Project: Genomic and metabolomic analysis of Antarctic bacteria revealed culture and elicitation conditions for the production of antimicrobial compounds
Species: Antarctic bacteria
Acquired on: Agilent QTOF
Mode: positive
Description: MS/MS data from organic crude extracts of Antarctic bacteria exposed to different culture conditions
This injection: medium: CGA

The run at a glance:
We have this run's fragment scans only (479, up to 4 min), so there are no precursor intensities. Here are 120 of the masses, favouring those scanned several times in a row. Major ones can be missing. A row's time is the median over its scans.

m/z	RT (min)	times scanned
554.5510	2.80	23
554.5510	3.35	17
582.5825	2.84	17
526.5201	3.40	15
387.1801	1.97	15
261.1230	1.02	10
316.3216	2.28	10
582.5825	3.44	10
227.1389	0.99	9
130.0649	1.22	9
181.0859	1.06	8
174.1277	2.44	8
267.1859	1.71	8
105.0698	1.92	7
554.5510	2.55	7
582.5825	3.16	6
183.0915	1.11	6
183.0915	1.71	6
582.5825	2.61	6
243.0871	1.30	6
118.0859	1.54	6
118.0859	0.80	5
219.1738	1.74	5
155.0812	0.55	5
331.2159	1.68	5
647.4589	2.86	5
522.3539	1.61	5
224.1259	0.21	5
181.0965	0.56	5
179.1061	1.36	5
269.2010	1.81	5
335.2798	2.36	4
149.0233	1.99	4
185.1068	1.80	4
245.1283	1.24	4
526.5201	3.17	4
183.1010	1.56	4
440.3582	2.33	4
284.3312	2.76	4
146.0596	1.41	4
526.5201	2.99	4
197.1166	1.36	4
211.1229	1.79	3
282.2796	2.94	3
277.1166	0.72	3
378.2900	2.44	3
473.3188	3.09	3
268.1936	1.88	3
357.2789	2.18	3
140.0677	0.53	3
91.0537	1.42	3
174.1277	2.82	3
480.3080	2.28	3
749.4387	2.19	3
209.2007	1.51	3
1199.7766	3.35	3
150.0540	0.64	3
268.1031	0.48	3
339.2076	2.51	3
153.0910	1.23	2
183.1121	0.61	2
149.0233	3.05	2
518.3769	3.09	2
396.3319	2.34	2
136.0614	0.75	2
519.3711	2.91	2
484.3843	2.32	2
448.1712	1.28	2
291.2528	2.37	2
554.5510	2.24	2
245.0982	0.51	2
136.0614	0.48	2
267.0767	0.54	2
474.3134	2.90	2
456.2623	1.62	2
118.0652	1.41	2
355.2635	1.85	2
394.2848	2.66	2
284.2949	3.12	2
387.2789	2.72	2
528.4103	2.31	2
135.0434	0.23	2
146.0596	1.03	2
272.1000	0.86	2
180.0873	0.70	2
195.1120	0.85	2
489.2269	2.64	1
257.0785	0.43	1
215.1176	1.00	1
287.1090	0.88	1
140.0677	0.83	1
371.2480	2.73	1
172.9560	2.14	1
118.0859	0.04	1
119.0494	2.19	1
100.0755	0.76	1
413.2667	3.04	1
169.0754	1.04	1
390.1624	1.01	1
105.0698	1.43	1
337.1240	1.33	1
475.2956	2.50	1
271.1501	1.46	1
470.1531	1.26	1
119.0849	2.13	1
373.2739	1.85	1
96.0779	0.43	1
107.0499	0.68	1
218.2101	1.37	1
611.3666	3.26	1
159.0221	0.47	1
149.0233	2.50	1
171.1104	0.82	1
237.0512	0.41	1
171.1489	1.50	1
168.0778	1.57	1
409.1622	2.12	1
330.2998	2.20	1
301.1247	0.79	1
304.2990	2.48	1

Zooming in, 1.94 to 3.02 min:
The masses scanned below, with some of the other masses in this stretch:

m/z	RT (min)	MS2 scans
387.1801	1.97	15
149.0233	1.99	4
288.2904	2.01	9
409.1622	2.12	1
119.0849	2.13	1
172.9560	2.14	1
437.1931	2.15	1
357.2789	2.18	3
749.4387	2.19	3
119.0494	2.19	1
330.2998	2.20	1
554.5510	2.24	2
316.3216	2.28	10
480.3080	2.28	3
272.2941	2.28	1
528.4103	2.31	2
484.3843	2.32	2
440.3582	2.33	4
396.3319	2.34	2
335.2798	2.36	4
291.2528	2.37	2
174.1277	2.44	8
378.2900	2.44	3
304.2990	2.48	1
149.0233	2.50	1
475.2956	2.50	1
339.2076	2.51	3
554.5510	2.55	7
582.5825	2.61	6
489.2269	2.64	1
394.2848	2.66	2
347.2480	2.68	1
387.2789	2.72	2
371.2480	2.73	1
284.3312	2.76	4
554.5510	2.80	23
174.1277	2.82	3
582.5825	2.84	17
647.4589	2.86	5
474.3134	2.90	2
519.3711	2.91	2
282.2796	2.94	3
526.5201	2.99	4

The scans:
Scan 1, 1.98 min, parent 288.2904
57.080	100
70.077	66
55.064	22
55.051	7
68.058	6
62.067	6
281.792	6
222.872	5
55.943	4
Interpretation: Tentative composition C17H38NO2+. A better scan would help confirm this. Much of the strong signal is not assigned to this ion.

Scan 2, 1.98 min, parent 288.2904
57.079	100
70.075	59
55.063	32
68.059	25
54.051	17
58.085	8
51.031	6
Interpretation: Tentative composition C17H38NO2+. A better scan would help confirm this. Much of the strong signal is not assigned to this ion.

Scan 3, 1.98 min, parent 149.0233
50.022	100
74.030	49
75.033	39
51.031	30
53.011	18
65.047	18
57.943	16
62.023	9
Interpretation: Tentative composition C8H5O3+. Much of the strong signal is not assigned to this ion.

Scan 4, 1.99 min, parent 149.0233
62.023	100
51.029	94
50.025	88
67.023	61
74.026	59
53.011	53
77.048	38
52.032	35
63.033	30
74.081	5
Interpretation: Tentative composition C8H5O3+. Much of the strong signal is not assigned to this ion.

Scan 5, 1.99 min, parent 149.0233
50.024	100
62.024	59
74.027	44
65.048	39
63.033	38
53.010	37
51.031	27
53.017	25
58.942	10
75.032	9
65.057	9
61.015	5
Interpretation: Tentative composition C8H5O3+. Much of the strong signal is not assigned to this ion.

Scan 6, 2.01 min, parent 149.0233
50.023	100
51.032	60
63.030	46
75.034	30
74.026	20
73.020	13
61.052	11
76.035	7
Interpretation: Tentative composition C8H5O3+. Much of the strong signal is not assigned to this ion.

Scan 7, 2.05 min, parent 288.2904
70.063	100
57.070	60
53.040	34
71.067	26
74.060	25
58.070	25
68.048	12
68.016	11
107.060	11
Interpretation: Tentative composition C17H38NO2+. Much of the strong signal is not assigned to this ion.

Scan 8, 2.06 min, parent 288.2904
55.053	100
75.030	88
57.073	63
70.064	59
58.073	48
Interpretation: Tentative composition C17H38NO2+. Much of the strong signal is not assigned to this ion.

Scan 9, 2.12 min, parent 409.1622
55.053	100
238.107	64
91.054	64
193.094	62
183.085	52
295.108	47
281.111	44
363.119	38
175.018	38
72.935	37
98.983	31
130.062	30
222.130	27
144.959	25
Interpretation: Formula candidates: C16H29N2O8S+, score 0.09. Mass differences fit C2H6O to 363.119. By mass alone: 55.053 C4H7+.

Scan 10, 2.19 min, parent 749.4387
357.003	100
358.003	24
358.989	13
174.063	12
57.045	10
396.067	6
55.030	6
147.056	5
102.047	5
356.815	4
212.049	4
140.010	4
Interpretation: By mass alone: 57.045 C2H5N2+, 55.030 C2H3N2+.

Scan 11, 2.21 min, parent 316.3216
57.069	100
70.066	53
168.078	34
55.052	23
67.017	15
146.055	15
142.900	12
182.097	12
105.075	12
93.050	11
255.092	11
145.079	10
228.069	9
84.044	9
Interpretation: Ion formula C19H42NO2+; adduct and structure open. A better scan would help confirm this.

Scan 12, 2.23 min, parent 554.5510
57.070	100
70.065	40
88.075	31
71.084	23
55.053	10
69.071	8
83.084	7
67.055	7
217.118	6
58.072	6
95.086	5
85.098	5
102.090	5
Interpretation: Tentative composition C35H72NO3+.
Peaks:
55.053: C4H7+
57.070: C4H9+
67.055: C5H7+
69.071: C5H9+
71.084: C5H11+
83.084: C6H11+
95.086: C7H11+

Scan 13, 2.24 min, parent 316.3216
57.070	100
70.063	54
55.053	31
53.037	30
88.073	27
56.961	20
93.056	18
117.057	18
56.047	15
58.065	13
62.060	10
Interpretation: Tentatively 2-[2-hydroxyethyl(pentadecyl)amino]ethanol, CCCCCCCCCCCCCCCN(CCO)CCO or a related isomer (C19H41NO2, [M+H]+). Class: Organonitrogen compounds.
Peaks:
55.053: C4H7+
57.070: C4H9+
58.065: C3H8N+
62.060: C2H8NO+
70.063: C4H8N+

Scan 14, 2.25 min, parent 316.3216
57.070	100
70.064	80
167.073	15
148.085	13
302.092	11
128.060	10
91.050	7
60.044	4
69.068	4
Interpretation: Tentative composition C19H42NO2+.
Peaks:
57.070: C4H9+

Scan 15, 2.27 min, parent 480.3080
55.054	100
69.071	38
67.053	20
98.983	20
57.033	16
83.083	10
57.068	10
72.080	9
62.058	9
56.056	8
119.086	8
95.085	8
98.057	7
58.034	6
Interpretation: Ion formula C23H47NO7P+; adduct and structure open. Class: Glycerophospholipids.
Peaks:
55.054: C4H7+
57.033: C3H5O+
57.068: C4H9+
67.053: C5H7+
69.071: C5H9+
72.080: C4H10N+
95.085: C7H11+
98.983: H4O4P+
119.086: C9H11+

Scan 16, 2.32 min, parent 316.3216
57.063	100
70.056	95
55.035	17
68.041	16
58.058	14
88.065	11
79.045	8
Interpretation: Ion formula C19H42NO2+; adduct and structure open. A better scan would help confirm this. Much of the strong signal is not assigned to this ion.

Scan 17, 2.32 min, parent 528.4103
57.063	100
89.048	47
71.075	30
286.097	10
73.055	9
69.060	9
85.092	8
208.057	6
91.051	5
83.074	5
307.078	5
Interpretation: Tentative composition C26H58NO9+. A better scan would help confirm this. Much of the strong signal is not assigned to this ion.

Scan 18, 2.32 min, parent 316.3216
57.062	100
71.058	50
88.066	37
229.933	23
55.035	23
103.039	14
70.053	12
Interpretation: Ion formula C19H42NO2+; adduct and structure open. A better scan would help confirm this. Much of the strong signal is not assigned to this ion.

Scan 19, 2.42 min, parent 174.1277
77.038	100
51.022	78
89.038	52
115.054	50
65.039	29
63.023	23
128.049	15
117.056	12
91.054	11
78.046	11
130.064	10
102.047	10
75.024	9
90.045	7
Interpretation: Formula C12H15N, ion [M+H]+. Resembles 2,2,4-Trimethyl-1,2-dihydroquinoline (CC1=CC(C)(C)Nc2ccccc21) but not peak for peak; possibly an isomer.
Peaks:
51.022: C4H3+
63.023: C5H3+
65.039: C5H5+
77.038: C6H5+ (C6H11N lost)
89.038: C7H5+ (C5H11N lost)
91.054: C7H7+ (C5H9N lost)
115.054: C9H7+ (C3H9N lost)
130.064: C9H8N+ (C3H8 lost)

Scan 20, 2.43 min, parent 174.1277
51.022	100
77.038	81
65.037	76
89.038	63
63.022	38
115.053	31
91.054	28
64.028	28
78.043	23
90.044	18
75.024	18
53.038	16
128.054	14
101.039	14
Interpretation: Ion formula C12H16N+; adduct and structure open.
Peaks:
51.022: C4H3+
53.038: C4H5+
63.022: C5H3+
65.037: C5H5+
77.038: C6H5+ (C6H11N lost)
89.038: C7H5+ (C5H11N lost)
91.054: C7H7+ (C5H9N lost)
101.039: C8H5+ (C4H11N lost)
115.053: C9H7+ (C3H9N lost)

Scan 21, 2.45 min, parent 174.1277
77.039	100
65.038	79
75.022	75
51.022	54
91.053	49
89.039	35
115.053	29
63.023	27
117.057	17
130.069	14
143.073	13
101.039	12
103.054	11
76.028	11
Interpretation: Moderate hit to 2,2,4-Trimethyl-1,2-dihydroquinoline, CC1=CC(C)(C)Nc2ccccc21; C12H15N as [M+H]+. The formula is firmer than the structure. (Organoheterocyclic compounds > Quinolines and derivatives).
Peaks:
51.022: C4H3+
63.023: C5H3+
65.038: C5H5+
77.039: C6H5+ (C6H11N lost)
89.039: C7H5+ (C5H11N lost)
91.053: C7H7+ (C5H9N lost)
101.039: C8H5+ (C4H11N lost)
103.054: C8H7+ (C4H9N lost)
115.053: C9H7+ (C3H9N lost)

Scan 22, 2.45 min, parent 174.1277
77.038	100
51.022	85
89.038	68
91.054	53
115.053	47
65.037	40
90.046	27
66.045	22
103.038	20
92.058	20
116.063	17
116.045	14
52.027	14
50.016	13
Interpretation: Ion formula C12H16N+; adduct and structure open.
Peaks:
51.022: C4H3+
65.037: C5H5+
77.038: C6H5+ (C6H11N lost)
89.038: C7H5+ (C5H11N lost)
91.054: C7H7+ (C5H9N lost)
115.053: C9H7+ (C3H9N lost)

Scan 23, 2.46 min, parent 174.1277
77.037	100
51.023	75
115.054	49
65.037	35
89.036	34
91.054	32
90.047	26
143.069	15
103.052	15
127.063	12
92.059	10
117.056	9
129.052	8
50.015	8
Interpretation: Ion formula C12H16N+; adduct and structure open.
Peaks:
51.023: C4H3+
65.037: C5H5+
77.037: C6H5+ (C6H11N lost)
91.054: C7H7+ (C5H9N lost)
115.054: C9H7+ (C3H9N lost)

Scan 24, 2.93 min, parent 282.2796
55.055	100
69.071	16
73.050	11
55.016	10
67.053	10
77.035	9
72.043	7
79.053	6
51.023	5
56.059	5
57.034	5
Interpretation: Ion formula C18H36NO+; adduct and structure open. Possibly formed in the source.
Peaks:
51.023: C4H3+
55.055: C4H7+
57.034: C3H5O+
67.053: C5H7+
72.043: C3H6NO+
79.053: C6H7+

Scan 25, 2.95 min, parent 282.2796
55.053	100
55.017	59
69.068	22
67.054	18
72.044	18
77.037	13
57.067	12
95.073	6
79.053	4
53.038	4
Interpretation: Ion formula C18H36NO+; adduct and structure open. Class: Fatty Acyls. Possibly formed in the source.
Peaks:
53.038: C4H5+
55.017: C3H3O+
55.053: C4H7+
67.054: C5H7+
69.068: C5H9+
72.044: C3H6NO+
77.037: C6H5+
79.053: C6H7+

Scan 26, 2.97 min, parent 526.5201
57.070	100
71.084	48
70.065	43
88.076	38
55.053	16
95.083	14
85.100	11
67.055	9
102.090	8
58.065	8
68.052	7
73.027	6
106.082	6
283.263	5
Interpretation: Ion formula C33H68NO3+; adduct and structure open.
Peaks:
55.053: C4H7+
57.070: C4H9+
67.055: C5H7+
71.084: C5H11+
73.027: C3H5O2+
85.100: C6H13+
283.263: C18H35O2+

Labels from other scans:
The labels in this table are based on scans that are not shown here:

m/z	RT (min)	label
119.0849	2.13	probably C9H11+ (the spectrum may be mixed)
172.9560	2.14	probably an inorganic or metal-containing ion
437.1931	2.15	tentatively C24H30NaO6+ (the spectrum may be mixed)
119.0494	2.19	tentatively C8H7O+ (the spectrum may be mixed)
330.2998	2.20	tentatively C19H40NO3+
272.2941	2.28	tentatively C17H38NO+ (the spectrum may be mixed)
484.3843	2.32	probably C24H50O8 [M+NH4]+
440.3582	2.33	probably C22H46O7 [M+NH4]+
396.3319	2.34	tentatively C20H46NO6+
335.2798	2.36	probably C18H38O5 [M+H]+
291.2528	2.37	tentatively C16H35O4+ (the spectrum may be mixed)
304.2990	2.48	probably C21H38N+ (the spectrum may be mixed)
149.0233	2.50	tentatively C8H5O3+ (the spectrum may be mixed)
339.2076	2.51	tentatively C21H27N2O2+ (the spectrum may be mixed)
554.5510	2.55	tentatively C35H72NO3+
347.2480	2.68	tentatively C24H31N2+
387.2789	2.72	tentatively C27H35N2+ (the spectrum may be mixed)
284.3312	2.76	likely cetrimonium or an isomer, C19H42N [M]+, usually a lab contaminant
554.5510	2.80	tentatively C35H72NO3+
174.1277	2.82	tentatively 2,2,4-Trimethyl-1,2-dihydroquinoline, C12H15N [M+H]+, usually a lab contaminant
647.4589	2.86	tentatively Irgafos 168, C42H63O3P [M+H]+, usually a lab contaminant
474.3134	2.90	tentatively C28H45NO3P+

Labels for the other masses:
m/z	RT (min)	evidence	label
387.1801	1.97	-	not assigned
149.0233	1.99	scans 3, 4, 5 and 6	tentatively C8H5O3+ (the spectrum may be mixed)
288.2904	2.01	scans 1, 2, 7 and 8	tentatively C17H38NO2+ (the spectrum may be mixed)
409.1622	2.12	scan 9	not assigned
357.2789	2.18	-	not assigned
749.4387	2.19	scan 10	not assigned
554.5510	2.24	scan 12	tentatively C35H72NO3+
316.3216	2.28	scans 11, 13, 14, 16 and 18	tentatively 2-[2-hydroxyethyl(pentadecyl)amino]ethanol or an isomer, C19H41NO2 [M+H]+, usually a lab contaminant
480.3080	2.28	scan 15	C23H47NO7P+
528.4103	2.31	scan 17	tentatively C26H58NO9+ (the spectrum may be mixed)
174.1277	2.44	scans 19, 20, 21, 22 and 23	tentatively 2,2,4-Trimethyl-1,2-dihydroquinoline or an isomer, C12H15N [M+H]+, usually a lab contaminant
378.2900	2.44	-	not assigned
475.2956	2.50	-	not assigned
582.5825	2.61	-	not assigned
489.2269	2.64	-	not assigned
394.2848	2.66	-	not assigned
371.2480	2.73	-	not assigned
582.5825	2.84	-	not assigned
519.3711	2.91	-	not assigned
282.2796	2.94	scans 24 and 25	C18H36NO+
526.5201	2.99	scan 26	C33H68NO3+